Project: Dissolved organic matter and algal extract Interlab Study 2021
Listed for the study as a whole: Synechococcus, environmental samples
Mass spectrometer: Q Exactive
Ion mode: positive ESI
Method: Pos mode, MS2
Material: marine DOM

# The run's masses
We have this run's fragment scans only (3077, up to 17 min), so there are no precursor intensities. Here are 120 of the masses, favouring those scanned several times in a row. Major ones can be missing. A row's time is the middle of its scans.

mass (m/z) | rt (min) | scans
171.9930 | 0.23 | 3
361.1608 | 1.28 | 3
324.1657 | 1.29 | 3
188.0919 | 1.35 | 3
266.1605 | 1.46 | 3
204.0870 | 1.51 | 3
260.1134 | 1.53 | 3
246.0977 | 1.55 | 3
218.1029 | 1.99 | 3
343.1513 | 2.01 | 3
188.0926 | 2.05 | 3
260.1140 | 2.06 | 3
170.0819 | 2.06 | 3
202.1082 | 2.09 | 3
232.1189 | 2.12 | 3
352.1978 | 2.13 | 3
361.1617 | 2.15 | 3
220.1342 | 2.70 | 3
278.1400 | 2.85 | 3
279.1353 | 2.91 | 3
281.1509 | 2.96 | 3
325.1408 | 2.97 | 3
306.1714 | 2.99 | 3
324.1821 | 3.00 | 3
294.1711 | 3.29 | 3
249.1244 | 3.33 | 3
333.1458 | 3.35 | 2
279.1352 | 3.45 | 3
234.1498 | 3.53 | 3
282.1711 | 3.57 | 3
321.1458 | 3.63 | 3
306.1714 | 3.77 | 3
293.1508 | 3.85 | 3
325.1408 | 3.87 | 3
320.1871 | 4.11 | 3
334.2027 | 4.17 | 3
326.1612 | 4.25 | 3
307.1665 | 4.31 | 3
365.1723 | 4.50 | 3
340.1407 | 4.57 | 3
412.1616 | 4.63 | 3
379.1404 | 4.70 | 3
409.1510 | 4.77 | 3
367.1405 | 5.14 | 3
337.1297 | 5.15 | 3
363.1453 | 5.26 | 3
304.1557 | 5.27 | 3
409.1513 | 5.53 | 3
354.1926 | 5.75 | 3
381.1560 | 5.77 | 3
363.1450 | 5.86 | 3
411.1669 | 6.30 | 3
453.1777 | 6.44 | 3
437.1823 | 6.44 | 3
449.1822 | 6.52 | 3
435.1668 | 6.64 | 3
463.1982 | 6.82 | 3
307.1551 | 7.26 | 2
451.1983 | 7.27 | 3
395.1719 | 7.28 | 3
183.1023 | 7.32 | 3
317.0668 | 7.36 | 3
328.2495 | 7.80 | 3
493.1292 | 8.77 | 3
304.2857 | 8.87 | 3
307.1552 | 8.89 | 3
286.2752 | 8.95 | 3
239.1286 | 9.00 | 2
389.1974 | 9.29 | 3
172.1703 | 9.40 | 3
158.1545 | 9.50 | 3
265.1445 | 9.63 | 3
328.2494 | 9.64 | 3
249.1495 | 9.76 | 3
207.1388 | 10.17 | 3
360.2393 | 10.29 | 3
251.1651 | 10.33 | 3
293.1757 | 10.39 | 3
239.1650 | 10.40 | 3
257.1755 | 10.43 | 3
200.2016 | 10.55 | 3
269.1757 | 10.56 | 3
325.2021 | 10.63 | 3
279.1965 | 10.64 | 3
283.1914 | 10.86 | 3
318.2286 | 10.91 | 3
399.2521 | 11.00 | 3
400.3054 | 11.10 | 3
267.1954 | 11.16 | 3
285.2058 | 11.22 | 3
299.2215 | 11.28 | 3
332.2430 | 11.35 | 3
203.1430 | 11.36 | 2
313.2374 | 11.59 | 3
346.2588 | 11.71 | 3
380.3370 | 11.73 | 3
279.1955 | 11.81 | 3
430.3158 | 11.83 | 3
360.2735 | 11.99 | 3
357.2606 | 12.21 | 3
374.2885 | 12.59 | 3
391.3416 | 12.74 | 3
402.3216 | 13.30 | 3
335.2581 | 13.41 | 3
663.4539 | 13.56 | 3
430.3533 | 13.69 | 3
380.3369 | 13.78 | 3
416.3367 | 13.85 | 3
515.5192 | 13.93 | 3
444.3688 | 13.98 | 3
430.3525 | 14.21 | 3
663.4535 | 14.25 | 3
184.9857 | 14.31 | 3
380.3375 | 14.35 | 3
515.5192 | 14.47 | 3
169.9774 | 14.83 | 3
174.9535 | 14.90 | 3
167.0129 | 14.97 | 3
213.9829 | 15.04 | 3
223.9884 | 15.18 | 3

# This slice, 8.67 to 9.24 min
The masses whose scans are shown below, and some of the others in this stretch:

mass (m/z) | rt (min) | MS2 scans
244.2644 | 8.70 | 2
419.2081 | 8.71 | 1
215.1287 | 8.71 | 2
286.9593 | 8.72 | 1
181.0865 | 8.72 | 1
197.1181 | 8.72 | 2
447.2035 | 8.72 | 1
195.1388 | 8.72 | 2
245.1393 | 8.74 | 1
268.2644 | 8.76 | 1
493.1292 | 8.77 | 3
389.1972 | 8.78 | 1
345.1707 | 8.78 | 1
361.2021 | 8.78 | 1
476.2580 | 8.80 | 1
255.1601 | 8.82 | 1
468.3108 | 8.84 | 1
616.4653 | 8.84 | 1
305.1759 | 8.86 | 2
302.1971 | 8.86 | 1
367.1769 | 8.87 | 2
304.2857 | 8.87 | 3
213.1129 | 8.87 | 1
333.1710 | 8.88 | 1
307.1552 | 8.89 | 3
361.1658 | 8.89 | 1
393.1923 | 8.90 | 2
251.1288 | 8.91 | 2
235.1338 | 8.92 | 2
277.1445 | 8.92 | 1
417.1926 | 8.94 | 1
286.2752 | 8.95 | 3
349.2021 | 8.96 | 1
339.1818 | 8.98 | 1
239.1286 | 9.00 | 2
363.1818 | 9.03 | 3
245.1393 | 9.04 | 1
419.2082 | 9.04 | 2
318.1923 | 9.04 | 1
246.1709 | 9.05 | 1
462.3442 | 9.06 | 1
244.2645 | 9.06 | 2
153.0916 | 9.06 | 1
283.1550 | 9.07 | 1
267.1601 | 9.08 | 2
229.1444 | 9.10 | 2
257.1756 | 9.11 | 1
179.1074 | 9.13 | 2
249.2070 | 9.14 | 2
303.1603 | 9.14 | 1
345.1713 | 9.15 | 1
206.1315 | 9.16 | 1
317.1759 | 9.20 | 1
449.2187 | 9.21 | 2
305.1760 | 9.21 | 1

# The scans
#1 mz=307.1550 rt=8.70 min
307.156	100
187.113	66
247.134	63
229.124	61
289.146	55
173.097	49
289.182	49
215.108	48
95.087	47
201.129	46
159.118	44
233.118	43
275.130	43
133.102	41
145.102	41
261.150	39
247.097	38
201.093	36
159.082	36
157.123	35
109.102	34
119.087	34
Ion formula C17H23O5+; adduct and structure open. Confidence 1.00.
Fragment ions: m/z 95.087 C7H11+; m/z 109.102 C8H13+; m/z 119.087 C9H11+; m/z 157.123 C9H17O2+; m/z 159.082 C11H11O+; m/z 159.118 C12H15+; m/z 173.097 C12H13O+; m/z 187.113 C13H15O+; m/z 201.093 C13H13O2+; m/z 201.129 C14H17O+; m/z 215.108 C14H15O2+; m/z 229.124 C15H17O2+; m/z 233.118 C14H17O3+; m/z 247.134 C15H19O3+; m/z 261.150 C16H21O3+; m/z 275.130 C16H19O4+; m/z 289.146 C17H21O4+; m/z 307.156 precursor

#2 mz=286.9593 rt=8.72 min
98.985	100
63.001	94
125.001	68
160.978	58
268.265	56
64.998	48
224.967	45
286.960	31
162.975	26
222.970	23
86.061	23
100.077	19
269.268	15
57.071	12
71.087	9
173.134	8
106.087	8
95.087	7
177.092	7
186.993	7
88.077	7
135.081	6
Best ion formula, uncertain: C6H13Cl3O4P+. What was isolated is the M+2 isotope of that ion.

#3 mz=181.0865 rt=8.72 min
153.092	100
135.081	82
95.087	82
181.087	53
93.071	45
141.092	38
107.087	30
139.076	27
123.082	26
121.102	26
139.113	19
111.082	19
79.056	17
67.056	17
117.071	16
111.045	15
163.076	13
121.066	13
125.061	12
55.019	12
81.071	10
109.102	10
Ion formula C10H13O3+; adduct and structure open. Confidence 1.00.
Fragment ions: m/z 55.019 C3H3O+; m/z 67.056 C5H7+; m/z 79.056 C6H7+; m/z 81.071 C6H9+; m/z 93.071 C7H9+; m/z 95.087 C7H11+; m/z 107.087 C8H11+; m/z 109.102 C8H13+; m/z 111.045 C6H7O2+; m/z 111.082 C7H11O+; m/z 117.071 C9H9+; m/z 121.066 C8H9O+; m/z 125.061 C7H9O2+; m/z 139.076 C8H11O2+; m/z 153.092 C9H13O2+; m/z 163.076 C10H11O2+; m/z 181.087 precursor

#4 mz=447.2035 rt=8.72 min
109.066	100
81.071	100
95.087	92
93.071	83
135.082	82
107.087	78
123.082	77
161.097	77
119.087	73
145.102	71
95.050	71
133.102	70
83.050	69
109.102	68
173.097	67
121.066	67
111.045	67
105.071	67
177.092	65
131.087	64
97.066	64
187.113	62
Ion formula C24H31O8+; adduct and structure open. Confidence 1.00.
Fragment ions: m/z 81.071 C6H9+; m/z 83.050 C5H7O+; m/z 93.071 C7H9+; m/z 95.050 C6H7O+; m/z 95.087 C7H11+; m/z 97.066 C6H9O+; m/z 105.071 C8H9+; m/z 107.087 C8H11+; m/z 109.066 C7H9O+; m/z 109.102 C8H13+; m/z 111.045 C6H7O2+; m/z 119.087 C9H11+; m/z 121.066 C8H9O+; m/z 131.087 C10H11+; m/z 161.097 C11H13O+; m/z 173.097 C12H13O+; m/z 177.092 C11H13O2+; m/z 187.113 C13H15O+

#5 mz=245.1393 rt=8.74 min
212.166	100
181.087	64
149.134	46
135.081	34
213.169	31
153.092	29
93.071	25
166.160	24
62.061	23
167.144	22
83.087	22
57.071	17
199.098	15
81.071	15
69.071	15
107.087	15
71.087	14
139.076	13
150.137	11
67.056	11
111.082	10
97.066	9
Likely formula C12H20O5 ([M+H]+, ion C12H21O5+). Confidence 0.94.
Fragment ions: m/z 57.071 C4H9+; m/z 67.056 C5H7+; m/z 69.071 C5H9+; m/z 71.087 C5H11+; m/z 81.071 C6H9+; m/z 83.087 C6H11+; m/z 93.071 C7H9+; m/z 97.066 C6H9O+; m/z 107.087 C8H11+; m/z 111.082 C7H11O+; m/z 139.076 C8H11O2+; m/z 149.134 C11H17+; m/z 153.092 C9H13O2+; m/z 167.144 C11H19O+; m/z 181.087 C10H13O3+; m/z 199.098 C10H15O4+

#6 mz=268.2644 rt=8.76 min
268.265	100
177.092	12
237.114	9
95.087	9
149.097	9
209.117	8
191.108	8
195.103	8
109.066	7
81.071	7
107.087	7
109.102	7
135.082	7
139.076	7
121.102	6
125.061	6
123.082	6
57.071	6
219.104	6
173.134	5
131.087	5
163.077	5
Ion formula C17H34NO+; adduct and structure open. Another ion of the same compound would help confirm this.

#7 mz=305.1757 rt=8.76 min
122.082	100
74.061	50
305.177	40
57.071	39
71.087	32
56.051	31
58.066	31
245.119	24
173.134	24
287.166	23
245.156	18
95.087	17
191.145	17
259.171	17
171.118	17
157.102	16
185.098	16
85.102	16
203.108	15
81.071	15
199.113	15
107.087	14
Likely formula C18H24O4 ([M+H]+, ion C18H25O4+). Confidence 0.84.
Fragment ions: m/z 57.071 C4H9+; m/z 71.087 C5H11+; m/z 81.071 C6H9+; m/z 85.102 C6H13+; m/z 95.087 C7H11+; m/z 107.087 C8H11+; m/z 157.102 C12H13+; m/z 171.118 C13H15+; m/z 173.134 C13H17+; m/z 185.098 C13H13O+; m/z 191.145 C13H19O+; m/z 199.113 C14H15O+; m/z 203.108 C13H15O2+; m/z 245.119 C15H17O3+; m/z 245.156 C16H21O2+; m/z 259.171 C17H23O2+; m/z 287.166 C18H23O3+; m/z 305.177 precursor

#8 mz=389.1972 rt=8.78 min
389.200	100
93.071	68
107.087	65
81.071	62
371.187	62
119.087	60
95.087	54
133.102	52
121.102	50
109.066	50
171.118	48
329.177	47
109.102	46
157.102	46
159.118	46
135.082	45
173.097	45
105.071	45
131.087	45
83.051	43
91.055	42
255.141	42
Ion formula C22H29O6+; adduct and structure open. Confidence 0.98.
Fragment ions: m/z 81.071 C6H9+; m/z 83.051 C5H7O+; m/z 91.055 C7H7+; m/z 93.071 C7H9+; m/z 95.087 C7H11+; m/z 105.071 C8H9+; m/z 107.087 C8H11+; m/z 109.066 C7H9O+; m/z 109.102 C8H13+; m/z 119.087 C9H11+; m/z 131.087 C10H11+; m/z 157.102 C12H13+; m/z 159.118 C12H15+; m/z 171.118 C13H15+; m/z 173.097 C12H13O+; m/z 255.141 C17H19O2+; m/z 329.177 C20H25O4+; m/z 371.187 C22H27O5+; m/z 389.200 precursor

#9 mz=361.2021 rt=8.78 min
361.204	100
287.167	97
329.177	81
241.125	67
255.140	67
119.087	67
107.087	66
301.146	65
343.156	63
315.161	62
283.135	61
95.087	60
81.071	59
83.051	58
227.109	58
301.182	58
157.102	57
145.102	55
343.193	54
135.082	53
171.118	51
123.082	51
Ion formula C21H29O5+; adduct and structure open. Confidence 0.99.
Fragment ions: m/z 81.071 C6H9+; m/z 83.051 C5H7O+; m/z 95.087 C7H11+; m/z 107.087 C8H11+; m/z 119.087 C9H11+; m/z 157.102 C12H13+; m/z 171.118 C13H15+; m/z 227.109 C15H15O2+; m/z 241.125 C16H17O2+; m/z 255.140 C17H19O2+; m/z 283.135 C18H19O3+; m/z 287.167 C18H23O3+; m/z 301.146 C18H21O4+; m/z 301.182 C19H25O3+; m/z 315.161 C19H23O4+; m/z 329.177 C20H25O4+; m/z 343.193 C21H27O4+; m/z 361.204 precursor

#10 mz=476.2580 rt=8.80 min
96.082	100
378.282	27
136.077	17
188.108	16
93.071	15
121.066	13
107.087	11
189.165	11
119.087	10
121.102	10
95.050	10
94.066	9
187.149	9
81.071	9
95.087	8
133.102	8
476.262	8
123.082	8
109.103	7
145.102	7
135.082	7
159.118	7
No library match. Ranked ion formulas (unconfirmed): C26H39NO5P+ 0.27. Precursor loses H3PO4 to 378.282. Low-mass fragments fit 159.118 C12H15+, 136.077 C8H10NO+, 121.066 C8H9O+, 119.087 C9H11+, 109.103 C8H13+, 107.087 C8H11+, 96.082 C6H10N+, 95.087 C7H11+, 95.050 C6H7O+, 94.066 C6H8N+, 93.071 C7H9+, 81.071 C6H9+. Commonly read as 136.077 (tyrosine immonium), though other structures fit.

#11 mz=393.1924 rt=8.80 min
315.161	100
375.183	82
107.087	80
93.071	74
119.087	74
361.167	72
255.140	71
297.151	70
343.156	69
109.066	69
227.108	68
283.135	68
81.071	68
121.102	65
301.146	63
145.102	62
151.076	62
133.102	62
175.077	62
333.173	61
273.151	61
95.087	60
Likely formula C21H28O7 ([M+H]+, ion C21H29O7+). Confidence 0.86. Class: Prenol lipids.
Fragment ions: m/z 81.071 C6H9+; m/z 93.071 C7H9+; m/z 95.087 C7H11+; m/z 107.087 C8H11+; m/z 109.066 C7H9O+; m/z 119.087 C9H11+; m/z 151.076 C9H11O2+; m/z 175.077 C11H11O2+; m/z 227.108 C15H15O2+; m/z 255.140 C17H19O2+; m/z 273.151 C17H21O3+; m/z 283.135 C18H19O3+; m/z 297.151 C19H21O3+; m/z 301.146 C18H21O4+; m/z 315.161 C19H23O4+; m/z 333.173 C19H25O5+; m/z 343.156 C20H23O5+; m/z 361.167 C20H25O6+; m/z 375.183 C21H27O6+

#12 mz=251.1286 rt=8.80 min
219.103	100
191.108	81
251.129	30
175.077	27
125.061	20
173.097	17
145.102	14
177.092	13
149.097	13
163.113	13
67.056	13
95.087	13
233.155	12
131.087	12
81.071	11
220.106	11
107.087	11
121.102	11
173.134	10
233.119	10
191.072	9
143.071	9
Ion formula C14H19O4+; adduct and structure open. Confidence 1.00.
Fragment ions: m/z 67.056 C5H7+; m/z 81.071 C6H9+; m/z 95.087 C7H11+; m/z 107.087 C8H11+; m/z 125.061 C7H9O2+; m/z 131.087 C10H11+; m/z 143.071 C7H11O3+; m/z 149.097 C10H13O+; m/z 163.113 C11H15O+; m/z 173.097 C12H13O+; m/z 173.134 C13H17+; m/z 175.077 C11H11O2+; m/z 177.092 C11H13O2+; m/z 191.072 C11H11O3+; m/z 191.108 C12H15O2+; m/z 219.103 C13H15O3+; m/z 233.119 C14H17O3+; m/z 251.129 precursor

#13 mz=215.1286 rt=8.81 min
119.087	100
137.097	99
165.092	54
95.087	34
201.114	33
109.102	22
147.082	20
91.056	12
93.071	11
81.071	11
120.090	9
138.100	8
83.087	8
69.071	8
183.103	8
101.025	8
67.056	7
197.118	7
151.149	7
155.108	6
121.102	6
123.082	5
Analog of 10-Methoxy-10-oxodecanoic acid (COC(=O)CCCCCCCCC(=O)O); mass difference -2.0157, -H2. So [M+H]+ of C11H18O4. Suggests two fewer hydrogens (one more ring or double bond). The scaffold is a hypothesis.
Fragment ions: m/z 67.056 C5H7+; m/z 69.071 C5H9+; m/z 81.071 C6H9+; m/z 83.087 C6H11+; m/z 91.056 C7H7+; m/z 93.071 C7H9+; m/z 95.087 C7H11+; m/z 109.102 C8H13+; m/z 119.087 C9H11+; m/z 137.097 C9H13O+; m/z 147.082 C10H11O+; m/z 165.092 C10H13O2+; m/z 183.103 C10H15O3+; m/z 201.114 C10H17O4+

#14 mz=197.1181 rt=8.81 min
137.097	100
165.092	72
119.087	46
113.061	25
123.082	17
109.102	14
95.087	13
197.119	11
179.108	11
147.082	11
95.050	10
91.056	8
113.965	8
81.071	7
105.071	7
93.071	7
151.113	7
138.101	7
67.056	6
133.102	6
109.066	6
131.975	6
Ion formula C11H17O3+; adduct and structure open. Confidence 1.00.
Fragment ions: m/z 67.056 C5H7+; m/z 81.071 C6H9+; m/z 91.056 C7H7+; m/z 93.071 C7H9+; m/z 95.050 C6H7O+; m/z 95.087 C7H11+; m/z 105.071 C8H9+; m/z 109.066 C7H9O+; m/z 109.102 C8H13+; m/z 113.061 C6H9O2+; m/z 119.087 C9H11+; m/z 137.097 C9H13O+; m/z 147.082 C10H11O+; m/z 151.113 C10H15O+; m/z 165.092 C10H13O2+; m/z 179.108 C11H15O2+; m/z 197.119 precursor

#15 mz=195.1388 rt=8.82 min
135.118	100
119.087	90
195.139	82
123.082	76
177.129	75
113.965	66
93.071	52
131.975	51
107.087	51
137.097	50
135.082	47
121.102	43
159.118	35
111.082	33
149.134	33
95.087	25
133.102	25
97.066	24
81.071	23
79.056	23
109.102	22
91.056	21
Ion formula C12H19O2+; adduct and structure open. Confidence 1.00.
Fragment ions: m/z 79.056 C6H7+; m/z 81.071 C6H9+; m/z 91.056 C7H7+; m/z 93.071 C7H9+; m/z 95.087 C7H11+; m/z 97.066 C6H9O+; m/z 107.087 C8H11+; m/z 109.102 C8H13+; m/z 111.082 C7H11O+; m/z 119.087 C9H11+; m/z 135.118 C10H15+; m/z 137.097 C9H13O+; m/z 149.134 C11H17+; m/z 159.118 C12H15+; m/z 177.129 C12H17O+; m/z 195.139 precursor

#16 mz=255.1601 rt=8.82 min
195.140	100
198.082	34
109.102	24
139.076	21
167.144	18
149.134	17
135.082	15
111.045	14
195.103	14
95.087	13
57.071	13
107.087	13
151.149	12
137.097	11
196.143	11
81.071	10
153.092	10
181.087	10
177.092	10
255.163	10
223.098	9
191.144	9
Likely formula C14H22O4 ([M+H]+, ion C14H23O4+). Confidence 0.85.
Fragment ions: m/z 57.071 C4H9+; m/z 81.071 C6H9+; m/z 95.087 C7H11+; m/z 107.087 C8H11+; m/z 109.102 C8H13+; m/z 111.045 C6H7O2+; m/z 137.097 C9H13O+; m/z 139.076 C8H11O2+; m/z 149.134 C11H17+; m/z 151.149 C11H19+; m/z 153.092 C9H13O2+; m/z 167.144 C11H19O+; m/z 177.092 C11H13O2+; m/z 181.087 C10H13O3+; m/z 191.144 C13H19O+; m/z 195.103 C11H15O3+; m/z 195.140 C12H19O2+; m/z 255.163 precursor

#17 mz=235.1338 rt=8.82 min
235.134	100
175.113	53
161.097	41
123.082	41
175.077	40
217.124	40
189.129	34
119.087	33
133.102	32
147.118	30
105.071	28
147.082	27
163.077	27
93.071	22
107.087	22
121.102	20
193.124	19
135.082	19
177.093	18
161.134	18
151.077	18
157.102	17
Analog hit: Eremofortin B | C=C(C)C1CC2(C)C(=CC1=O)C1OC1C(O)C2C | [M+H]+ | delta -14.0157 | -CH2. Likely C14H18O3, observed as [M+H]+. Treat the relationship as a lead only.
Fragment ions: m/z 93.071 C7H9+; m/z 105.071 C8H9+; m/z 107.087 C8H11+; m/z 119.087 C9H11+; m/z 147.082 C10H11O+; m/z 147.118 C11H15+; m/z 151.077 C9H11O2+; m/z 157.102 C12H13+; m/z 161.097 C11H13O+; m/z 161.134 C12H17+; m/z 163.077 C10H11O2+; m/z 175.077 C11H11O2+; m/z 175.113 C12H15O+; m/z 177.093 C11H13O2+; m/z 189.129 C13H17O+; m/z 217.124 C14H17O2+; m/z 235.134 precursor

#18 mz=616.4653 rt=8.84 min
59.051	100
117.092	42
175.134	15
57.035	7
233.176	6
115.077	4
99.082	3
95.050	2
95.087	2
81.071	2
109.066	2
Likely PPG (10), CC(O)COC(C)COC(C)COC(C)COC(C)COC(C)COC(C)COC(C)COC(C)COC(C)CO (C30H62O11, [M+NH4]+). Confidence 0.79. Class: Organooxygen compounds.
Possible structures for C30H62O11 [M+NH4]+ (probability): PPG (10), CC(O)COC(C)COC(C)COC(C)COC(C)COC(C)COC(C)COC(C)COC(C)COC(C)CO: 79%; CC(O)COC(C)COC(C)COC(C)COC(C)COCC(C)OCC(C)OCC(C)OCC(C)OCC(C)O: 6%; something else: 15%
Fragment ions: m/z 57.035 C3H5O+; m/z 59.051 C3H7O+; m/z 115.077 C6H11O2+; m/z 117.092 C6H13O2+; m/z 175.134 C9H19O3+; m/z 233.176 C12H25O4+

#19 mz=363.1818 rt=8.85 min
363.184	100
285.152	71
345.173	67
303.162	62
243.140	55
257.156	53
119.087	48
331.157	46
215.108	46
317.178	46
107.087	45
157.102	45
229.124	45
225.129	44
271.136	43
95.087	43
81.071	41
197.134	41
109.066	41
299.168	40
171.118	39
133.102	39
Likely formula C20H26O6 ([M+H]+, ion C20H27O6+). Confidence 0.87.
Fragment ions: m/z 81.071 C6H9+; m/z 95.087 C7H11+; m/z 107.087 C8H11+; m/z 109.066 C7H9O+; m/z 119.087 C9H11+; m/z 157.102 C12H13+; m/z 171.118 C13H15+; m/z 197.134 C15H17+; m/z 215.108 C14H15O2+; m/z 225.129 C16H17O+; m/z 229.124 C15H17O2+; m/z 243.140 C16H19O2+; m/z 257.156 C17H21O2+; m/z 271.136 C17H19O3+; m/z 285.152 C18H21O3+; m/z 299.168 C19H23O3+; m/z 303.162 C18H23O4+; m/z 317.178 C19H25O4+; m/z 331.157 C19H23O5+; m/z 345.173 C20H25O5+; m/z 363.184 precursor

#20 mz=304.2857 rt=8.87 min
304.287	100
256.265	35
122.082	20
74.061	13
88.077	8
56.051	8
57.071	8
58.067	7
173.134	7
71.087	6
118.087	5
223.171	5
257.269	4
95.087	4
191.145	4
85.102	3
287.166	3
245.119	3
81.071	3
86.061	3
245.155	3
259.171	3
Ion formula C17H38NO3+; adduct and structure open. Confidence 0.96.
Fragment ions: m/z 56.051 C3H6N+; m/z 57.071 C4H9+; m/z 58.067 C3H8N+; m/z 71.087 C5H11+; m/z 74.061 C3H8NO+; m/z 81.071 C6H9+; m/z 85.102 C6H13+; m/z 86.061 C4H8NO+; m/z 88.077 C4H10NO+; m/z 95.087 C7H11+; m/z 118.087 C5H12NO2+; m/z 122.082 C4H12NO3+; m/z 256.265 C16H34NO+; m/z 304.287 precursor

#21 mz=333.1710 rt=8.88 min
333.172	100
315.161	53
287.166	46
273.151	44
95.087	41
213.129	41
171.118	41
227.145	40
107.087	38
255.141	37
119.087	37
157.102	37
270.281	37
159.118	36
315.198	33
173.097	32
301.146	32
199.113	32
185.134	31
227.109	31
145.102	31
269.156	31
Ion formula C19H25O5+; adduct and structure open. Confidence 1.00.
Fragment ions: m/z 95.087 C7H11+; m/z 107.087 C8H11+; m/z 119.087 C9H11+; m/z 157.102 C12H13+; m/z 159.118 C12H15+; m/z 171.118 C13H15+; m/z 173.097 C12H13O+; m/z 185.134 C14H17+; m/z 199.113 C14H15O+; m/z 213.129 C15H17O+; m/z 227.109 C15H15O2+; m/z 227.145 C16H19O+; m/z 255.141 C17H19O2+; m/z 269.156 C18H21O2+; m/z 273.151 C17H21O3+; m/z 287.166 C18H23O3+; m/z 301.146 C18H21O4+; m/z 315.161 C19H23O4+; m/z 333.172 precursor

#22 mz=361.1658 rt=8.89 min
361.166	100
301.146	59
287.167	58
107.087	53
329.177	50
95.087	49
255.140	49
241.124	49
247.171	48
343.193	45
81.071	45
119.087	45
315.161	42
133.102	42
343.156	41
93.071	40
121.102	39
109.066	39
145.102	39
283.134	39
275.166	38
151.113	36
Likely formula C20H24O6 ([M+H]+, ion C20H25O6+). Confidence 0.85.
Fragment ions: m/z 81.071 C6H9+; m/z 93.071 C7H9+; m/z 95.087 C7H11+; m/z 107.087 C8H11+; m/z 109.066 C7H9O+; m/z 119.087 C9H11+; m/z 151.113 C10H15O+; m/z 241.124 C16H17O2+; m/z 247.171 C16H23O2+; m/z 255.140 C17H19O2+; m/z 275.166 C17H23O3+; m/z 283.134 C18H19O3+; m/z 287.167 C18H23O3+; m/z 301.146 C18H21O4+; m/z 315.161 C19H23O4+; m/z 343.156 C20H23O5+; m/z 361.166 precursor

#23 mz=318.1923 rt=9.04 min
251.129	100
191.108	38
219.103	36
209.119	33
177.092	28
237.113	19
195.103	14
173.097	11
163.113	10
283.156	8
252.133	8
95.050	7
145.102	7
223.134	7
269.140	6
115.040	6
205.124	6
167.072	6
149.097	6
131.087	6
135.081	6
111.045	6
Best ion formula, uncertain: C15H28NO6+. Confidence 0.53.
Fragment ions: m/z 95.050 C6H7O+; m/z 111.045 C6H7O2+; m/z 115.040 C5H7O3+; m/z 131.087 C10H11+; m/z 149.097 C10H13O+; m/z 163.113 C11H15O+; m/z 167.072 C9H11O3+; m/z 173.097 C12H13O+; m/z 191.108 C12H15O2+; m/z 205.124 C13H17O2+; m/z 209.119 C12H17O3+; m/z 219.103 C13H15O3+; m/z 223.134 C13H19O3+; m/z 237.113 C13H17O4+; m/z 251.129 C14H19O4+; m/z 269.140 C14H21O5+; m/z 283.156 C15H23O5+

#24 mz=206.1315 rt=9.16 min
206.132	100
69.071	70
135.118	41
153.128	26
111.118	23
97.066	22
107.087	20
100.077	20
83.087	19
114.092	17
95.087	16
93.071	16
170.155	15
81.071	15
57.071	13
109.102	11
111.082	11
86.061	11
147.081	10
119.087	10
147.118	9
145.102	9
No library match. No confident formula. Precursor loses HCl to 170.155. Low-mass fragments fit 147.118 C11H15+, 135.118 C10H15+, 119.087 C9H11+, 114.092 C6H12NO+, 111.118 C8H15+, 111.082 C7H11O+, 109.102 C8H13+, 107.087 C8H11+, 100.077 C5H10NO+, 97.066 C6H9O+, 95.087 C7H11+, 93.071 C7H9+, 86.061 C4H8NO+, 83.087 C6H11+, 81.071 C6H9+, 69.071 C5H9+, 57.071 C4H9+.

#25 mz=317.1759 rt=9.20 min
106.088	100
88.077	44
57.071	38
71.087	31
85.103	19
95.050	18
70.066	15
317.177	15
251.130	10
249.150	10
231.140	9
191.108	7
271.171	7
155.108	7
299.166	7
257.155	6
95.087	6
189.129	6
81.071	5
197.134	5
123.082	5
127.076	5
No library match. No confident formula. Low-mass fragments fit 106.088 C4H12NO2+, 95.087 C7H11+, 95.050 C6H7O+, 88.077 C4H10NO+, 85.103 C6H13+, 81.071 C6H9+, 71.087 C5H11+, 70.066 C4H8N+. Commonly read as 70.066 (proline immonium), though other structures fit.

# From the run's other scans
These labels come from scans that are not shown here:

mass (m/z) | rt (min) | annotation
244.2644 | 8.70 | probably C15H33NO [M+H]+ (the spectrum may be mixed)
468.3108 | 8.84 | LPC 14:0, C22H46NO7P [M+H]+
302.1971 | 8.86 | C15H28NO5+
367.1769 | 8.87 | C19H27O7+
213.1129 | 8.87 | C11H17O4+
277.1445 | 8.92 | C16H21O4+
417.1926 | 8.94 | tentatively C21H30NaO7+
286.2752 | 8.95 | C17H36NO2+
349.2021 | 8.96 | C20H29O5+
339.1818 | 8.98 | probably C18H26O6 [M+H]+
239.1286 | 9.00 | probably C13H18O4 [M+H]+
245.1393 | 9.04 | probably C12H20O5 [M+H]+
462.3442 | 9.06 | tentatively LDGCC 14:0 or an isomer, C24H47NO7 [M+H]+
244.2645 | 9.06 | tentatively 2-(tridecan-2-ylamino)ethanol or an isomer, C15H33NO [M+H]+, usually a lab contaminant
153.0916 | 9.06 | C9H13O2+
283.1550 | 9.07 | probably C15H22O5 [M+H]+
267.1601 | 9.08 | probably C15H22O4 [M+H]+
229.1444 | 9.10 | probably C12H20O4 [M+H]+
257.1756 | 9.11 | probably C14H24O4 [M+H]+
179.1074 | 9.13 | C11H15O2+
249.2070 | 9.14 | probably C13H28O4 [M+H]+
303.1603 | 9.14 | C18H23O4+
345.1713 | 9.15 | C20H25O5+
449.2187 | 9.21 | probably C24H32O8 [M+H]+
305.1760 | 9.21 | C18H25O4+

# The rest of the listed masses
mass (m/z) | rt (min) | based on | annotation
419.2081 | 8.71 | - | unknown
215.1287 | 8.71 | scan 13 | probably C11H18O4 [M+H]+
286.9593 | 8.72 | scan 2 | perhaps an isotope peak of C6H13Cl3O4P+
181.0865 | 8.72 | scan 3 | C10H13O3+
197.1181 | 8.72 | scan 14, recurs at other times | C11H17O3+ (perhaps background, or a peak's tail)
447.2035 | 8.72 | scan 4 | C24H31O8+
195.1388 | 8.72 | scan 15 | C12H19O2+
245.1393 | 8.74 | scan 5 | probably C12H20O5 [M+H]+
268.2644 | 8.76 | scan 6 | probably C17H34NO+
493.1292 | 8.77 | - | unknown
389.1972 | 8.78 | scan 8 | C22H29O6+
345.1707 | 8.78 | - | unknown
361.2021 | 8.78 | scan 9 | C21H29O5+
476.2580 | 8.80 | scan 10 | unknown
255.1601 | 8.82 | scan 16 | probably C14H22O4 [M+H]+
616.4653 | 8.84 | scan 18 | likely PPG (10), C30H62O11 [M+NH4]+, usually a lab contaminant
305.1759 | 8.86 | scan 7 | probably C18H24O4 [M+H]+
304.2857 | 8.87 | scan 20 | C17H38NO3+
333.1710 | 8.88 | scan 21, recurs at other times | C19H25O5+ (perhaps background, or a peak's tail)
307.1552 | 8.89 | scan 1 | C17H23O5+
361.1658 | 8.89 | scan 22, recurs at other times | probably C20H24O6 [M+H]+ (perhaps background, or a peak's tail)
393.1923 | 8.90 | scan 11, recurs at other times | probably C21H28O7 [M+H]+ (perhaps background, or a peak's tail)
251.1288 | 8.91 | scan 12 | C14H19O4+
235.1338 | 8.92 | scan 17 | probably C14H18O3 [M+H]+
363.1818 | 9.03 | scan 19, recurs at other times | probably C20H26O6 [M+H]+ (perhaps background, or a peak's tail)
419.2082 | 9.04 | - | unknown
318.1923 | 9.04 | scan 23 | tentatively C15H28NO6+
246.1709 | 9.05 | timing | probably [M+NH4]+ of the molecule that gives 229.1444 (C12H20O4)
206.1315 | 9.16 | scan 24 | unknown
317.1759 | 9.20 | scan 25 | unknown

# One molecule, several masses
- At 9.10 min, 2 masses probably come from one molecule, C12H20O4: 229.1444 [M+H]+ and 246.1709 [M+NH4]+.